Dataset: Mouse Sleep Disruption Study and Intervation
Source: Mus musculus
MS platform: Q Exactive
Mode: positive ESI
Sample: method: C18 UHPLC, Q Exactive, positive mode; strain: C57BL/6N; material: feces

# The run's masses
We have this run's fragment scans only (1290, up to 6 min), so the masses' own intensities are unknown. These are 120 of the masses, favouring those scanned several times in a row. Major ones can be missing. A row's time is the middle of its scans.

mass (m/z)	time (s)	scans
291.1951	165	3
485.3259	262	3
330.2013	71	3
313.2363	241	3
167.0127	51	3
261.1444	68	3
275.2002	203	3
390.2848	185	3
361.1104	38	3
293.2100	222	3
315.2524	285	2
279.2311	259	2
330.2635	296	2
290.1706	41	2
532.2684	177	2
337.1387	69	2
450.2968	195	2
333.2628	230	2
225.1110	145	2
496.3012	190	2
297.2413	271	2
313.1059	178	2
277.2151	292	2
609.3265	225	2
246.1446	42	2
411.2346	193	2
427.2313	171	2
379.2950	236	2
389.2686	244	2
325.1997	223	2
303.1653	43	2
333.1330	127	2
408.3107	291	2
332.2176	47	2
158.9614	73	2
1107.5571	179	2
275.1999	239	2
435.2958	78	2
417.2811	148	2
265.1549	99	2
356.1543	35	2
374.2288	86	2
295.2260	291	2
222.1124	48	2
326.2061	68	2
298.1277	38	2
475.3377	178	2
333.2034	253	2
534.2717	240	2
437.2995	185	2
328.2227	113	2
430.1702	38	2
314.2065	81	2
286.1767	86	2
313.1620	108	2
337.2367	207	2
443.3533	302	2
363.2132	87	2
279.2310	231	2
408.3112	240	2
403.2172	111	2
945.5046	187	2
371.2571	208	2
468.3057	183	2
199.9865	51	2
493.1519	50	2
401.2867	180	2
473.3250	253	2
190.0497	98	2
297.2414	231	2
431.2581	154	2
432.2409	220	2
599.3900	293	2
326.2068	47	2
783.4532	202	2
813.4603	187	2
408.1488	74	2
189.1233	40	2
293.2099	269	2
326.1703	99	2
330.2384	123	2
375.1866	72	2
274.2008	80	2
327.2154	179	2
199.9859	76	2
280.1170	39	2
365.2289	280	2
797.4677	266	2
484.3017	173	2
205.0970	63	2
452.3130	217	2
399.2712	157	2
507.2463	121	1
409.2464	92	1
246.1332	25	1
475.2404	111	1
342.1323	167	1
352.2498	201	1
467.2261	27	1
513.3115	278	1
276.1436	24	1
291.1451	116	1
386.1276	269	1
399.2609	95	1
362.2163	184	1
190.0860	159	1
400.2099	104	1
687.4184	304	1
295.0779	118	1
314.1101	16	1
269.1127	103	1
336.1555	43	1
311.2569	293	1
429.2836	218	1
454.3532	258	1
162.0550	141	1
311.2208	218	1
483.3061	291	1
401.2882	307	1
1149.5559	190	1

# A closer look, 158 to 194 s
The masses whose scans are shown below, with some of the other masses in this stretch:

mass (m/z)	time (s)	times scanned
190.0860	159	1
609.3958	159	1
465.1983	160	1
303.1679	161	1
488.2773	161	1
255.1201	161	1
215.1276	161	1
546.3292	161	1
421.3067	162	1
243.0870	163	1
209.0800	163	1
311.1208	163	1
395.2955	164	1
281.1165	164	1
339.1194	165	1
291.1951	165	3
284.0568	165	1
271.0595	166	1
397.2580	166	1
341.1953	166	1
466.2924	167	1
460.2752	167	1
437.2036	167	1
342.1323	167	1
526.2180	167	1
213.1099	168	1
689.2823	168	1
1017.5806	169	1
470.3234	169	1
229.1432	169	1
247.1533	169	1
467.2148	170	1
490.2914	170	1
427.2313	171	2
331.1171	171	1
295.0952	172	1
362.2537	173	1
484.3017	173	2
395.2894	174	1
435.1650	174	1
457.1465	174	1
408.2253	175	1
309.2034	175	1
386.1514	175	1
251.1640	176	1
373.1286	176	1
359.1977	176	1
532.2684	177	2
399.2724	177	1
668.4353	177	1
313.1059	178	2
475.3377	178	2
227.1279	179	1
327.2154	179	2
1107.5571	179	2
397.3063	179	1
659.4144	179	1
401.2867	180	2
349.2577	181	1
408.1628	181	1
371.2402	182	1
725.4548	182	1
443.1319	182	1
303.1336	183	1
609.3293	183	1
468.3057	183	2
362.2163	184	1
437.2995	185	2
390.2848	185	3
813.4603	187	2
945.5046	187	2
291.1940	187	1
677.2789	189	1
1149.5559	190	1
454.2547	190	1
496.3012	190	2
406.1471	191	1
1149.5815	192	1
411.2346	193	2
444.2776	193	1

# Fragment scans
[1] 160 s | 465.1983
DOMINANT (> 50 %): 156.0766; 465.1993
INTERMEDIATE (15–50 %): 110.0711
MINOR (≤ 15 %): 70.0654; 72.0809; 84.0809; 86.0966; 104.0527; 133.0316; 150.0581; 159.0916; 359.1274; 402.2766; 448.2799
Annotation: Tentative composition C24H30N2NaO6+. This ion alone may not settle the call. Estimated probability 0.87.
Peak assignments: 70.0654 C4H8N+; 72.0809 C4H10N+; 84.0809 C5H10N+; 86.0966 C5H12N+; 159.0916 C10H11N2+; 465.1993 precursor

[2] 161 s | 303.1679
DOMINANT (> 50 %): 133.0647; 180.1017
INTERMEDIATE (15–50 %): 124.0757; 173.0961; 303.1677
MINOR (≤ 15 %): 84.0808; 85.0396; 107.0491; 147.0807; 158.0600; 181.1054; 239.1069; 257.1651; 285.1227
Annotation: Tentative composition C17H23N2O3+. This scan alone may not settle the call. Estimated probability 0.88.
Peak assignments: 84.0808 C5H10N+; 85.0396 C3H5N2O+; 107.0491 C7H7O+; 124.0757 C7H10NO+; 133.0647 C9H9O+; 147.0807 C10H11O+; 158.0600 C10H8NO+; 173.0961 C12H13O+; 180.1017 C10H14NO2+; 239.1069 C16H15O2+; 257.1651 C16H21N2O+ loss of CH2O2; 303.1677 precursor

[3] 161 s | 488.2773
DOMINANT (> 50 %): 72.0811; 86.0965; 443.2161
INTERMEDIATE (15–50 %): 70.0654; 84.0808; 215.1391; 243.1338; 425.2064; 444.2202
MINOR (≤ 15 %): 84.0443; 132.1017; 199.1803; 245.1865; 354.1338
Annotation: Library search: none. No formula scored well. By mass alone: 86.0965 C5H12N+, 84.0808 C5H10N+, 84.0443 C4H6NO+, 72.0811 C4H10N+, 70.0654 C4H8N+.

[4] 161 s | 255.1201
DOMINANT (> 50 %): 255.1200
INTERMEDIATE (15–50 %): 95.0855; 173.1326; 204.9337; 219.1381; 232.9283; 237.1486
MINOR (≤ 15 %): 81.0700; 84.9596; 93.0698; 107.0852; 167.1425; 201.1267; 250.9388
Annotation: The ion is C11H20NaO5+. This ion alone may not settle the call.

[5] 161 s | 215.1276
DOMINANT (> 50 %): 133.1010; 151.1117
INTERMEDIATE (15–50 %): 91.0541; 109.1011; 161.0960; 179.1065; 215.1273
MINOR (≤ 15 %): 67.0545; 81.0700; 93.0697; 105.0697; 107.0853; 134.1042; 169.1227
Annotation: Tentatively the lipid FA 11:2;O2 (C11H18O4, [M+H]+). Estimated probability 0.64.
Peak assignments: 67.0545 C5H7+; 81.0700 C6H9+; 91.0541 C7H7+; 93.0697 C7H9+; 105.0697 C8H9+; 107.0853 C8H11+; 109.1011 C8H13+; 133.1010 C10H13+; 151.1117 C10H15O+ loss of CH2O2 + H2O; 161.0960 C11H13O+ loss of 3 H2O; 169.1227 C10H17O2+ loss of CH2O2; 179.1065 C11H15O2+ loss of 2 H2O; 215.1273 precursor

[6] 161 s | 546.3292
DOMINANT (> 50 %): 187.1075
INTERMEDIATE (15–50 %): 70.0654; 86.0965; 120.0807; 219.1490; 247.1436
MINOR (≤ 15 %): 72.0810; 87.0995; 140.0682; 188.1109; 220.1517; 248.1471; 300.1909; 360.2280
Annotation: Likely formula C28H43N5O6 ([M+H]+, ion C28H44N5O6+). Estimated probability 0.89. Class: Polypeptides.
Peak assignments: 70.0654 C4H8N+; 72.0810 C4H10N+; 86.0965 C5H12N+; 120.0807 C8H10N+; 187.1075 C8H15N2O3+; 219.1490 C13H19N2O+; 247.1436 C14H19N2O2+; 300.1909 C14H26N3O4+

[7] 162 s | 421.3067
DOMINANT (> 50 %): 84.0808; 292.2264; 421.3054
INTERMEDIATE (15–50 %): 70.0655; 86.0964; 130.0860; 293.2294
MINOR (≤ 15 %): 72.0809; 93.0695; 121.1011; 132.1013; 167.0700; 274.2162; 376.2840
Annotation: Tentative composition C24H41N2O4+. This scan alone may not settle the call. Estimated probability 0.71.
Peak assignments: 70.0655 C4H8N+; 72.0809 C4H10N+; 84.0808 C5H10N+; 86.0964 C5H12N+; 93.0695 C7H9+; 121.1011 C9H13+; 130.0860 C6H12NO2+; 132.1013 C6H14NO2+; 274.2162 C18H28NO+; 292.2264 C18H30NO2+; 376.2840 C23H38NO3+ loss of CH3NO; 421.3054 precursor

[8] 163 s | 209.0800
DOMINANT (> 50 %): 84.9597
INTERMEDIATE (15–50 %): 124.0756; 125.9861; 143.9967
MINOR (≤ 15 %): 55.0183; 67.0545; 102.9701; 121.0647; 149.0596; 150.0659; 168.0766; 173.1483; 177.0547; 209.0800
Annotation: The ion is C11H13O4+. This scan alone may not settle the call. Some main peaks are unassigned, so the spectrum may be mixed.

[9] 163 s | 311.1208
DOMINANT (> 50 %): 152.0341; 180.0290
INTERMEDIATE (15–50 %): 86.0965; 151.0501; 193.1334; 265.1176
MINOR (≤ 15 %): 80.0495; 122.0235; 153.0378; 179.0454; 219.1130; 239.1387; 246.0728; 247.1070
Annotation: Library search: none. Formula candidates: C12H20N2NaO6+, score 0.09. By mass alone: 86.0965 C5H12N+, 80.0495 C5H6N+.

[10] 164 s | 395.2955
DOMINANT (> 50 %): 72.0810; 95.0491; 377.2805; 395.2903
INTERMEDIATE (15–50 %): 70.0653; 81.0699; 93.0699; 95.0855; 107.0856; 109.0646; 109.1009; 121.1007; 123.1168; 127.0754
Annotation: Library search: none. No formula scored well. By mass alone: 123.1168 C9H15+, 121.1007 C9H13+, 109.1009 C8H13+, 107.0856 C8H11+, 95.0855 C7H11+, 93.0699 C7H9+, 81.0699 C6H9+, 72.0810 C4H10N+, 70.0653 C4H8N+.

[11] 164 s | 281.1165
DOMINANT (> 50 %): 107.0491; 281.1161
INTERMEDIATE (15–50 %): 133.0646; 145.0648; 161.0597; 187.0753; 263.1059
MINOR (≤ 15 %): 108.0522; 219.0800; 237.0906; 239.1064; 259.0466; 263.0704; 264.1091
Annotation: The ion is C18H17O3+. Estimated probability 1.00.
Structure candidates, most likely first: 0.24 Enterolactone, O=C1OCC(Cc2cccc(O)c2)C1Cc1cccc(O)c1 as [M+H-H2O]+; 0.09 O=CC(=Cc1ccc(O)cc1)CC=Cc1ccc(O)cc1 as [M+H]+; 0.67 other
Peak assignments: 107.0491 C7H7O+; 133.0646 C9H9O+; 145.0648 C10H9O+; 161.0597 C10H9O2+; 187.0753 C12H11O2+ loss of C6H6O; 219.0800 C16H11O+ loss of C2H6O2; 237.0906 C16H13O2+ loss of C2H4O; 239.1064 C16H15O2+ loss of C2H2O; 263.1059 C18H15O2+ loss of H2O; 281.1161 precursor

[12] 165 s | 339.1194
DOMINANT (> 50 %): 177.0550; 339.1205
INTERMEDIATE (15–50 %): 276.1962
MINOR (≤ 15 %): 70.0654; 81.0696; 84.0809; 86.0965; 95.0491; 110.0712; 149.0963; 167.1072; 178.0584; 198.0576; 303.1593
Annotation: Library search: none. No formula scored well. By mass alone: 86.0965 C5H12N+, 84.0809 C5H10N+, 81.0696 C6H9+, 70.0654 C4H8N+.

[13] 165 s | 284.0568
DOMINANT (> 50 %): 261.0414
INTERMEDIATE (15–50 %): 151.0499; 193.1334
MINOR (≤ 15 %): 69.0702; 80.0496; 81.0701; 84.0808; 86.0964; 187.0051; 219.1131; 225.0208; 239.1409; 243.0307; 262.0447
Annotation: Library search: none. No formula scored well. By mass alone: 84.0808 C5H10N+, 81.0701 C6H9+, 80.0496 C5H6N+, 69.0702 C5H9+.

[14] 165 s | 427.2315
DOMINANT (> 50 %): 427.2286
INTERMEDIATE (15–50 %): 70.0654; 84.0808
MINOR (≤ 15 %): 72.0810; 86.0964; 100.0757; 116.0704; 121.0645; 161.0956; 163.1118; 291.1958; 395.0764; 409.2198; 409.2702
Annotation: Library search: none. No formula scored well. Neutral losses: H2O to 409.2198. By mass alone: 116.0704 C5H10NO2+, 86.0964 C5H12N+, 84.0808 C5H10N+, 72.0810 C4H10N+, 70.0654 C4H8N+.

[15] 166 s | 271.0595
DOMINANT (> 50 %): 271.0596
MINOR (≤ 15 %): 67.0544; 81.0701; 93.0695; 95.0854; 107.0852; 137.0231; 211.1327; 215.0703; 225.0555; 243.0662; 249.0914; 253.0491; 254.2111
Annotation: The ion is C15H11O5+.

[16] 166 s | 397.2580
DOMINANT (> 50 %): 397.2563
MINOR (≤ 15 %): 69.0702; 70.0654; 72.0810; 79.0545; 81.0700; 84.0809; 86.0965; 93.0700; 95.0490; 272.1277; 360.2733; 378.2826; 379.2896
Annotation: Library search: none. No formula scored well. By mass alone: 93.0700 C7H9+, 86.0965 C5H12N+, 84.0809 C5H10N+, 81.0700 C6H9+, 79.0545 C6H7+, 72.0810 C4H10N+, 70.0654 C4H8N+, 69.0702 C5H9+.

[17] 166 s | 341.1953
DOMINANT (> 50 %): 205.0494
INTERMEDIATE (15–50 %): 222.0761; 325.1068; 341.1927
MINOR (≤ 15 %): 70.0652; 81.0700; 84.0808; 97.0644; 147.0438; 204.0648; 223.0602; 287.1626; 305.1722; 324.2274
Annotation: Tentative composition C18H29O6+. The call may need more than this one scan. Some main peaks are unassigned, so the spectrum may be mixed.

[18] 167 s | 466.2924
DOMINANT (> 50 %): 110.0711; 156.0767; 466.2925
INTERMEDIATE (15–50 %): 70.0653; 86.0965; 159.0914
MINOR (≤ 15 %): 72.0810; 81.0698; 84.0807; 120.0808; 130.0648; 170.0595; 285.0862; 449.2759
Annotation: Tentative composition C24H40N3O6+. Estimated probability 0.53.
Peak assignments: 70.0653 C4H8N+; 72.0810 C4H10N+; 81.0698 C6H9+; 84.0807 C5H10N+; 86.0965 C5H12N+; 110.0711 C5H8N3+; 120.0808 C8H10N+; 130.0648 C9H8N+; 156.0767 C6H10N3O2+; 159.0914 C10H11N2+; 170.0595 C11H8NO+; 466.2925 precursor

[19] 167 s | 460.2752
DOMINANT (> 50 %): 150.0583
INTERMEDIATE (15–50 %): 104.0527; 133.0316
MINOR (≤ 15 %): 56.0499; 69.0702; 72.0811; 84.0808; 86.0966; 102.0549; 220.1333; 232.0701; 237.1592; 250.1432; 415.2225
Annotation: Tentative composition C23H42NO6S+. This scan alone may not settle the call. Estimated probability 0.67.
Peak assignments: 56.0499 C3H6N+; 69.0702 C5H9+; 72.0811 C4H10N+; 84.0808 C5H10N+; 86.0966 C5H12N+; 102.0549 C4H8NO2+; 104.0527 C4H10NS+; 133.0316 C5H9O2S+; 150.0583 C5H12NO2S+; 220.1333 C13H18NO2+; 250.1432 C14H20NO3+

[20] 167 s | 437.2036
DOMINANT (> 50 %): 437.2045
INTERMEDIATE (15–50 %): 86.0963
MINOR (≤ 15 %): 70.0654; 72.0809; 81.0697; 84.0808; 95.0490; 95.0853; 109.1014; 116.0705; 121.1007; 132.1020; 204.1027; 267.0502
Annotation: Likely formula C23H30N2O5 ([M+Na]+, ion C23H30N2NaO5+). Estimated probability 0.86. Class: Phenols. This ion alone may not settle the call.
Peak assignments: 70.0654 C4H8N+; 72.0809 C4H10N+; 81.0697 C6H9+; 84.0808 C5H10N+; 86.0963 C5H12N+; 95.0490 C6H7O+; 95.0853 C7H11+; 109.1014 C8H13+; 116.0705 C5H10NO2+; 121.1007 C9H13+; 132.1020 C6H14NO2+; 204.1027 C12H14NO2+; 267.0502 C13H10NNaO4+•; 437.2045 precursor

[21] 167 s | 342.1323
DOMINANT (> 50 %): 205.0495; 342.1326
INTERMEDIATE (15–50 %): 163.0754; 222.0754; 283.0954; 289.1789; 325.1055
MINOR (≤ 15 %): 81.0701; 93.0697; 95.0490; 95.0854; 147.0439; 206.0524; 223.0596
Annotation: Tentatively O=C1CC(c2ccc(O)cc2)Oc2cc(O)c(C3CCCN3)c(O)c21 (C19H19NO5, [M+H]+). Estimated probability 0.56.
Structure candidates for C19H19NO5 [M+H]+, most likely first: 0.56 O=C1CC(c2ccc(O)cc2)Oc2cc(O)c(C3CCCN3)c(O)c21; 0.44 other
Peak assignments: 81.0701 C6H9+; 93.0697 C7H9+; 95.0490 C6H7O+; 95.0854 C7H11+; 147.0439 C9H7O2+; 163.0754 C10H11O2+; 205.0495 C11H9O4+; 222.0754 C11H12NO4+; 223.0596 C11H11O5+; 283.0954 C17H15O4+ loss of C2H5NO; 325.1055 C19H17O5+ loss of NH3; 342.1326 precursor

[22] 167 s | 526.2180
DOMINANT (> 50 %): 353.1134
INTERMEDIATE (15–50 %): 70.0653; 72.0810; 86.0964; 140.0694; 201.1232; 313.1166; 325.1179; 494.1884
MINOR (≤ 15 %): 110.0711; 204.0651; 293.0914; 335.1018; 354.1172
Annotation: Tentative composition C27H32N3O8+. Estimated probability 0.53.
Peak assignments: 70.0653 C4H8N+; 72.0810 C4H10N+; 86.0964 C5H12N+; 110.0711 C5H8N3+; 140.0694 C7H10NO2+; 201.1232 C9H17N2O3+; 204.0651 C11H10NO3+; 293.0914 C17H13N2O3+; 313.1166 C17H17N2O4+; 325.1179 C18H17N2O4+; 335.1018 C19H15N2O4+; 353.1134 C19H17N2O5+; 494.1884 C26H28N3O7+ loss of CH4O

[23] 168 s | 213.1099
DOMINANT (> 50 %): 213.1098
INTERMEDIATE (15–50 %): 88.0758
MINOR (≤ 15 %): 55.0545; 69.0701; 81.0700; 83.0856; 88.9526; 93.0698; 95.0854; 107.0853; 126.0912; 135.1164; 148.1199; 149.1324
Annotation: Tentative composition C9H18NaO4+. This scan alone may not settle the call. Estimated probability 0.84.
Peak assignments: 55.0545 C4H7+; 69.0701 C5H9+; 81.0700 C6H9+; 83.0856 C6H11+; 93.0698 C7H9+; 95.0854 C7H11+; 107.0853 C8H11+; 213.1098 precursor

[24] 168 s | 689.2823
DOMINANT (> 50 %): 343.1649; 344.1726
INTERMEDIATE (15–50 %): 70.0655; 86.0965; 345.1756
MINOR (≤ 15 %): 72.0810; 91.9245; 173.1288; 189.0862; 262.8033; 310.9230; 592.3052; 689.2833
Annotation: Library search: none. Formula candidates: C39H42N2NaO8+, score 0.13. By mass alone: 86.0965 C5H12N+, 72.0810 C4H10N+, 70.0655 C4H8N+.

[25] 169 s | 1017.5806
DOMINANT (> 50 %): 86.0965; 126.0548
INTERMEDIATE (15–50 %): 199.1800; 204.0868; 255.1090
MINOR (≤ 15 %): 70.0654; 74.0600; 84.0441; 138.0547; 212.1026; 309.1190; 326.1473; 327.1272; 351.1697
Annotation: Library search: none. No formula scored well. By mass alone: 86.0965 C5H12N+, 84.0441 C4H6NO+, 74.0600 C3H8NO+, 70.0654 C4H8N+.

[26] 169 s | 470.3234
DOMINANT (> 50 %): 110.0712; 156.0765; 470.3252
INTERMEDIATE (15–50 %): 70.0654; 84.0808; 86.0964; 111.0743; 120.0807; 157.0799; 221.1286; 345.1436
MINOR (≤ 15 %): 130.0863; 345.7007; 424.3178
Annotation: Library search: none. Formula candidates: C24H44N3O6+, score 0.27. By mass alone: 120.0807 C8H10N+, 86.0964 C5H12N+, 84.0808 C5H10N+, 70.0654 C4H8N+.

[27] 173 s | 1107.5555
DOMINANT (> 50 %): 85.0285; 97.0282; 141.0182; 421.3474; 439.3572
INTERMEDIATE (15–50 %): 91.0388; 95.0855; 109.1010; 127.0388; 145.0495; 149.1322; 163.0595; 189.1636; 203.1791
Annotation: [M+H]+ of C53H86O24; a weak lead is CC1(C)CC2C3=CCC4C5(C)CCC(OC6OC(C(=O)O)C(O)C(O)C6OC6OC(CO)C(O)C(O)C6OC6OC(CO)C(O)C(O)C6O)C(C)(CO)C5CCC4(C)C3(C)CCC2(C)C(OC2OCC(O)C(O)C2O)C1O or something close to it. Estimated probability 0.53. Class: Prenol lipids.
Peak assignments: 85.0285 C4H5O2+; 91.0388 C3H7O3+; 95.0855 C7H11+; 97.0282 C5H5O2+; 109.1010 C8H13+; 127.0388 C6H7O3+; 141.0182 C6H5O4+; 145.0495 C6H9O4+; 149.1322 C11H17+; 163.0595 C6H11O5+; 189.1636 C14H21+; 203.1791 C15H23+; 421.3474 C30H45O+; 439.3572 C30H47O2+

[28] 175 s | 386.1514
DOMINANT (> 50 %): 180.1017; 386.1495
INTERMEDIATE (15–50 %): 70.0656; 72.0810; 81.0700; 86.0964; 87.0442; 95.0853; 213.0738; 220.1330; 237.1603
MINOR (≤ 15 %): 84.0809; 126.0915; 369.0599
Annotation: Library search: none. No formula scored well. By mass alone: 95.0853 C7H11+, 87.0442 C4H7O2+, 86.0964 C5H12N+, 84.0809 C5H10N+, 81.0700 C6H9+, 72.0810 C4H10N+, 70.0656 C4H8N+.

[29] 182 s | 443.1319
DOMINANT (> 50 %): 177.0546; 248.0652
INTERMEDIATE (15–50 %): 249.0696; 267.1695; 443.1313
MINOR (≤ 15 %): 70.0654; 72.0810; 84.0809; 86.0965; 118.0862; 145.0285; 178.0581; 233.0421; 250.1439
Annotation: Likely formula C21H24O9 ([M+Na]+, ion C21H24NaO9+). This scan alone may not settle the call. Estimated probability 0.82.
Peak assignments: 145.0285 C9H5O2+; 177.0546 C10H9O3+; 233.0421 C10H10NaO5+; 248.0652 C11H13NaO5+•; 443.1313 precursor

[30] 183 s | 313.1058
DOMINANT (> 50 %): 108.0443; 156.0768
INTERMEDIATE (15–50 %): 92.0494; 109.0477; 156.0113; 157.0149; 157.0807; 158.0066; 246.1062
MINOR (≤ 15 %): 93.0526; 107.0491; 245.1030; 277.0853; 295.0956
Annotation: Tentative composition C18H17O5+. This scan alone may not settle the call.

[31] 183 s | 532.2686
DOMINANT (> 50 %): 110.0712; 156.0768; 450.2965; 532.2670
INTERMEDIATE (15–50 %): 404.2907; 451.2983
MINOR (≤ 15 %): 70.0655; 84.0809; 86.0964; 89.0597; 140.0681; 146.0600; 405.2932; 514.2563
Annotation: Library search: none. No formula scored well. By mass alone: 89.0597 C4H9O2+, 86.0964 C5H12N+, 84.0809 C5H10N+, 70.0655 C4H8N+.

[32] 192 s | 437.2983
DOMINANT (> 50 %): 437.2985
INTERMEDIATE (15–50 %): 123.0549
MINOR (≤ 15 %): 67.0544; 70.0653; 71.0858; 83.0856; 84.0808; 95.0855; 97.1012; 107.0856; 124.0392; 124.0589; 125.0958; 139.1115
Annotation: Tentative composition C24H41N2O5+. This scan alone may not settle the call. Estimated probability 0.73.
Peak assignments: 67.0544 C5H7+; 70.0653 C4H8N+; 71.0858 C5H11+; 83.0856 C6H11+; 84.0808 C5H10N+; 95.0855 C7H11+; 97.1012 C7H13+; 107.0856 C8H11+; 123.0549 C6H7N2O+; 124.0392 C6H6NO2+; 125.0958 C8H13O+; 139.1115 C9H15O+; 437.2985 precursor

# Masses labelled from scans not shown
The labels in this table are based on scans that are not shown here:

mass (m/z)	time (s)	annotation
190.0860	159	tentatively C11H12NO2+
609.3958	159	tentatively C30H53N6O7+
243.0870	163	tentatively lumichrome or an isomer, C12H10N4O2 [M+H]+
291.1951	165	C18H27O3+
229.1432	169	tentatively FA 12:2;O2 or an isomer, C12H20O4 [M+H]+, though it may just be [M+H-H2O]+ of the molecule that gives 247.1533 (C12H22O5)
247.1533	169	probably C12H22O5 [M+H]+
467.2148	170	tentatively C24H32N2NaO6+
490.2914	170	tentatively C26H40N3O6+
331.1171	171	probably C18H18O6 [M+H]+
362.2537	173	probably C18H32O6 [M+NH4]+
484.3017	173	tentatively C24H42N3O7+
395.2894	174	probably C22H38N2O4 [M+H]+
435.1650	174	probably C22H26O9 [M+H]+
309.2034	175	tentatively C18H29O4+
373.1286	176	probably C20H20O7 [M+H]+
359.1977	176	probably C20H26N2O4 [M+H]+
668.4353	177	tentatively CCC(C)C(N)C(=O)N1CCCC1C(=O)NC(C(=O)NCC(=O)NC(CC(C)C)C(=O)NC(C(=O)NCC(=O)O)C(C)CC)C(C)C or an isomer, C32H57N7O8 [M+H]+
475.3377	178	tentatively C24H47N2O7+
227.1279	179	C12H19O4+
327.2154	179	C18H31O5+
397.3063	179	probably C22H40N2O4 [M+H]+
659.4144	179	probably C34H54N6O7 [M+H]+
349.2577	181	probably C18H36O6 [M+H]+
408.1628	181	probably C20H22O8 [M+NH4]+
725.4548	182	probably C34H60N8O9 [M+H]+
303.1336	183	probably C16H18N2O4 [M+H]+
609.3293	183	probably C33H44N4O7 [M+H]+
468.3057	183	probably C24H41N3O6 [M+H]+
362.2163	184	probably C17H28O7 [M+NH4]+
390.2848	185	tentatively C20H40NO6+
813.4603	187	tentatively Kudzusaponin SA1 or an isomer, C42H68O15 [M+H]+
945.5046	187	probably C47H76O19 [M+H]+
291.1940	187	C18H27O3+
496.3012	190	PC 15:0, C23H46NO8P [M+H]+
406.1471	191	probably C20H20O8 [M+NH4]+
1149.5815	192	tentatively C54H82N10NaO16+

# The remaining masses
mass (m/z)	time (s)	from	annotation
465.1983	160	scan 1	tentatively C24H30N2NaO6+
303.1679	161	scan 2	tentatively C17H23N2O3+
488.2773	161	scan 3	unknown
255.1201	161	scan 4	probably C11H20NaO5+
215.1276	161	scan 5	tentatively FA 11:2;O2, C11H18O4 [M+H]+
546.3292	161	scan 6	probably C28H43N5O6 [M+H]+
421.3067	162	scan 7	tentatively C24H41N2O4+
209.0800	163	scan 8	probably C11H13O4+ (the spectrum may be mixed)
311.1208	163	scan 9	unknown
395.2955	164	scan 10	unknown
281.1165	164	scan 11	C18H17O3+
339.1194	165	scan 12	unknown
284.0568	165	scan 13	unknown
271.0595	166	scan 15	probably C15H11O5+
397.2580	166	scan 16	unknown
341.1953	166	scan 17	tentatively C18H29O6+ (the spectrum may be mixed)
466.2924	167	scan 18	tentatively C24H40N3O6+
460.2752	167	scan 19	tentatively C23H42NO6S+
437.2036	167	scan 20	probably C23H30N2O5 [M+Na]+
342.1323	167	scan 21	tentatively O=C1CC(c2ccc(O)cc2)Oc2cc(O)c(C3CCCN3)c(O)c21, C19H19NO5 [M+H]+
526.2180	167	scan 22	tentatively C27H32N3O8+
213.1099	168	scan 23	tentatively C9H18NaO4+
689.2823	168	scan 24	unknown
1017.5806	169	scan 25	unknown
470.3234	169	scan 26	unknown
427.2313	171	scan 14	unknown
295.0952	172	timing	probably [M+H-2H2O]+ of the molecule that gives 331.1171 (C18H18O6)
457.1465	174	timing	probably [M+Na]+ of the molecule that gives 435.1650 (C22H26O9)
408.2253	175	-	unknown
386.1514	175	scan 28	unknown
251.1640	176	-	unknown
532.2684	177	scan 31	unknown
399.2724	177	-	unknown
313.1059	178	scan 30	tentatively C18H17O5+
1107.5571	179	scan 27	tentatively CC1(C)CC2C3=CCC4C5(C)CCC(OC6OC(C(=O)O)C(O)C(O)C6OC6OC(CO)C(O)C(O)C6OC6OC(CO)C(O)C(O)C6O)C(C)(CO)C5CCC4(C)C3(C)CCC2(C)C(OC2OCC(O)C(O)C2O)C1O or an isomer, C53H86O24 [M+H]+
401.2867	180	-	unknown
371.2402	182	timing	probably [M+Na]+ of the molecule that gives 349.2577 (C18H36O6)
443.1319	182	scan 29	probably C21H24O9 [M+Na]+
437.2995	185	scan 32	tentatively C24H41N2O5+
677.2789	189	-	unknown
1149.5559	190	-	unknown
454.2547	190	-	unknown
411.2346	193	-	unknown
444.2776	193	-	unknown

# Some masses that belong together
- At 171 s, 2 masses probably come from one molecule, C18H18O6: 331.1171 [M+H]+ and 295.0952 [M+H-2H2O]+.
- At 174 s, 2 masses probably come from one molecule, C22H26O9: 435.1650 [M+H]+ and 457.1465 [M+Na]+.
- At 181 s, 2 masses probably come from one molecule, C18H36O6: 349.2577 [M+H]+ and 371.2402 [M+Na]+.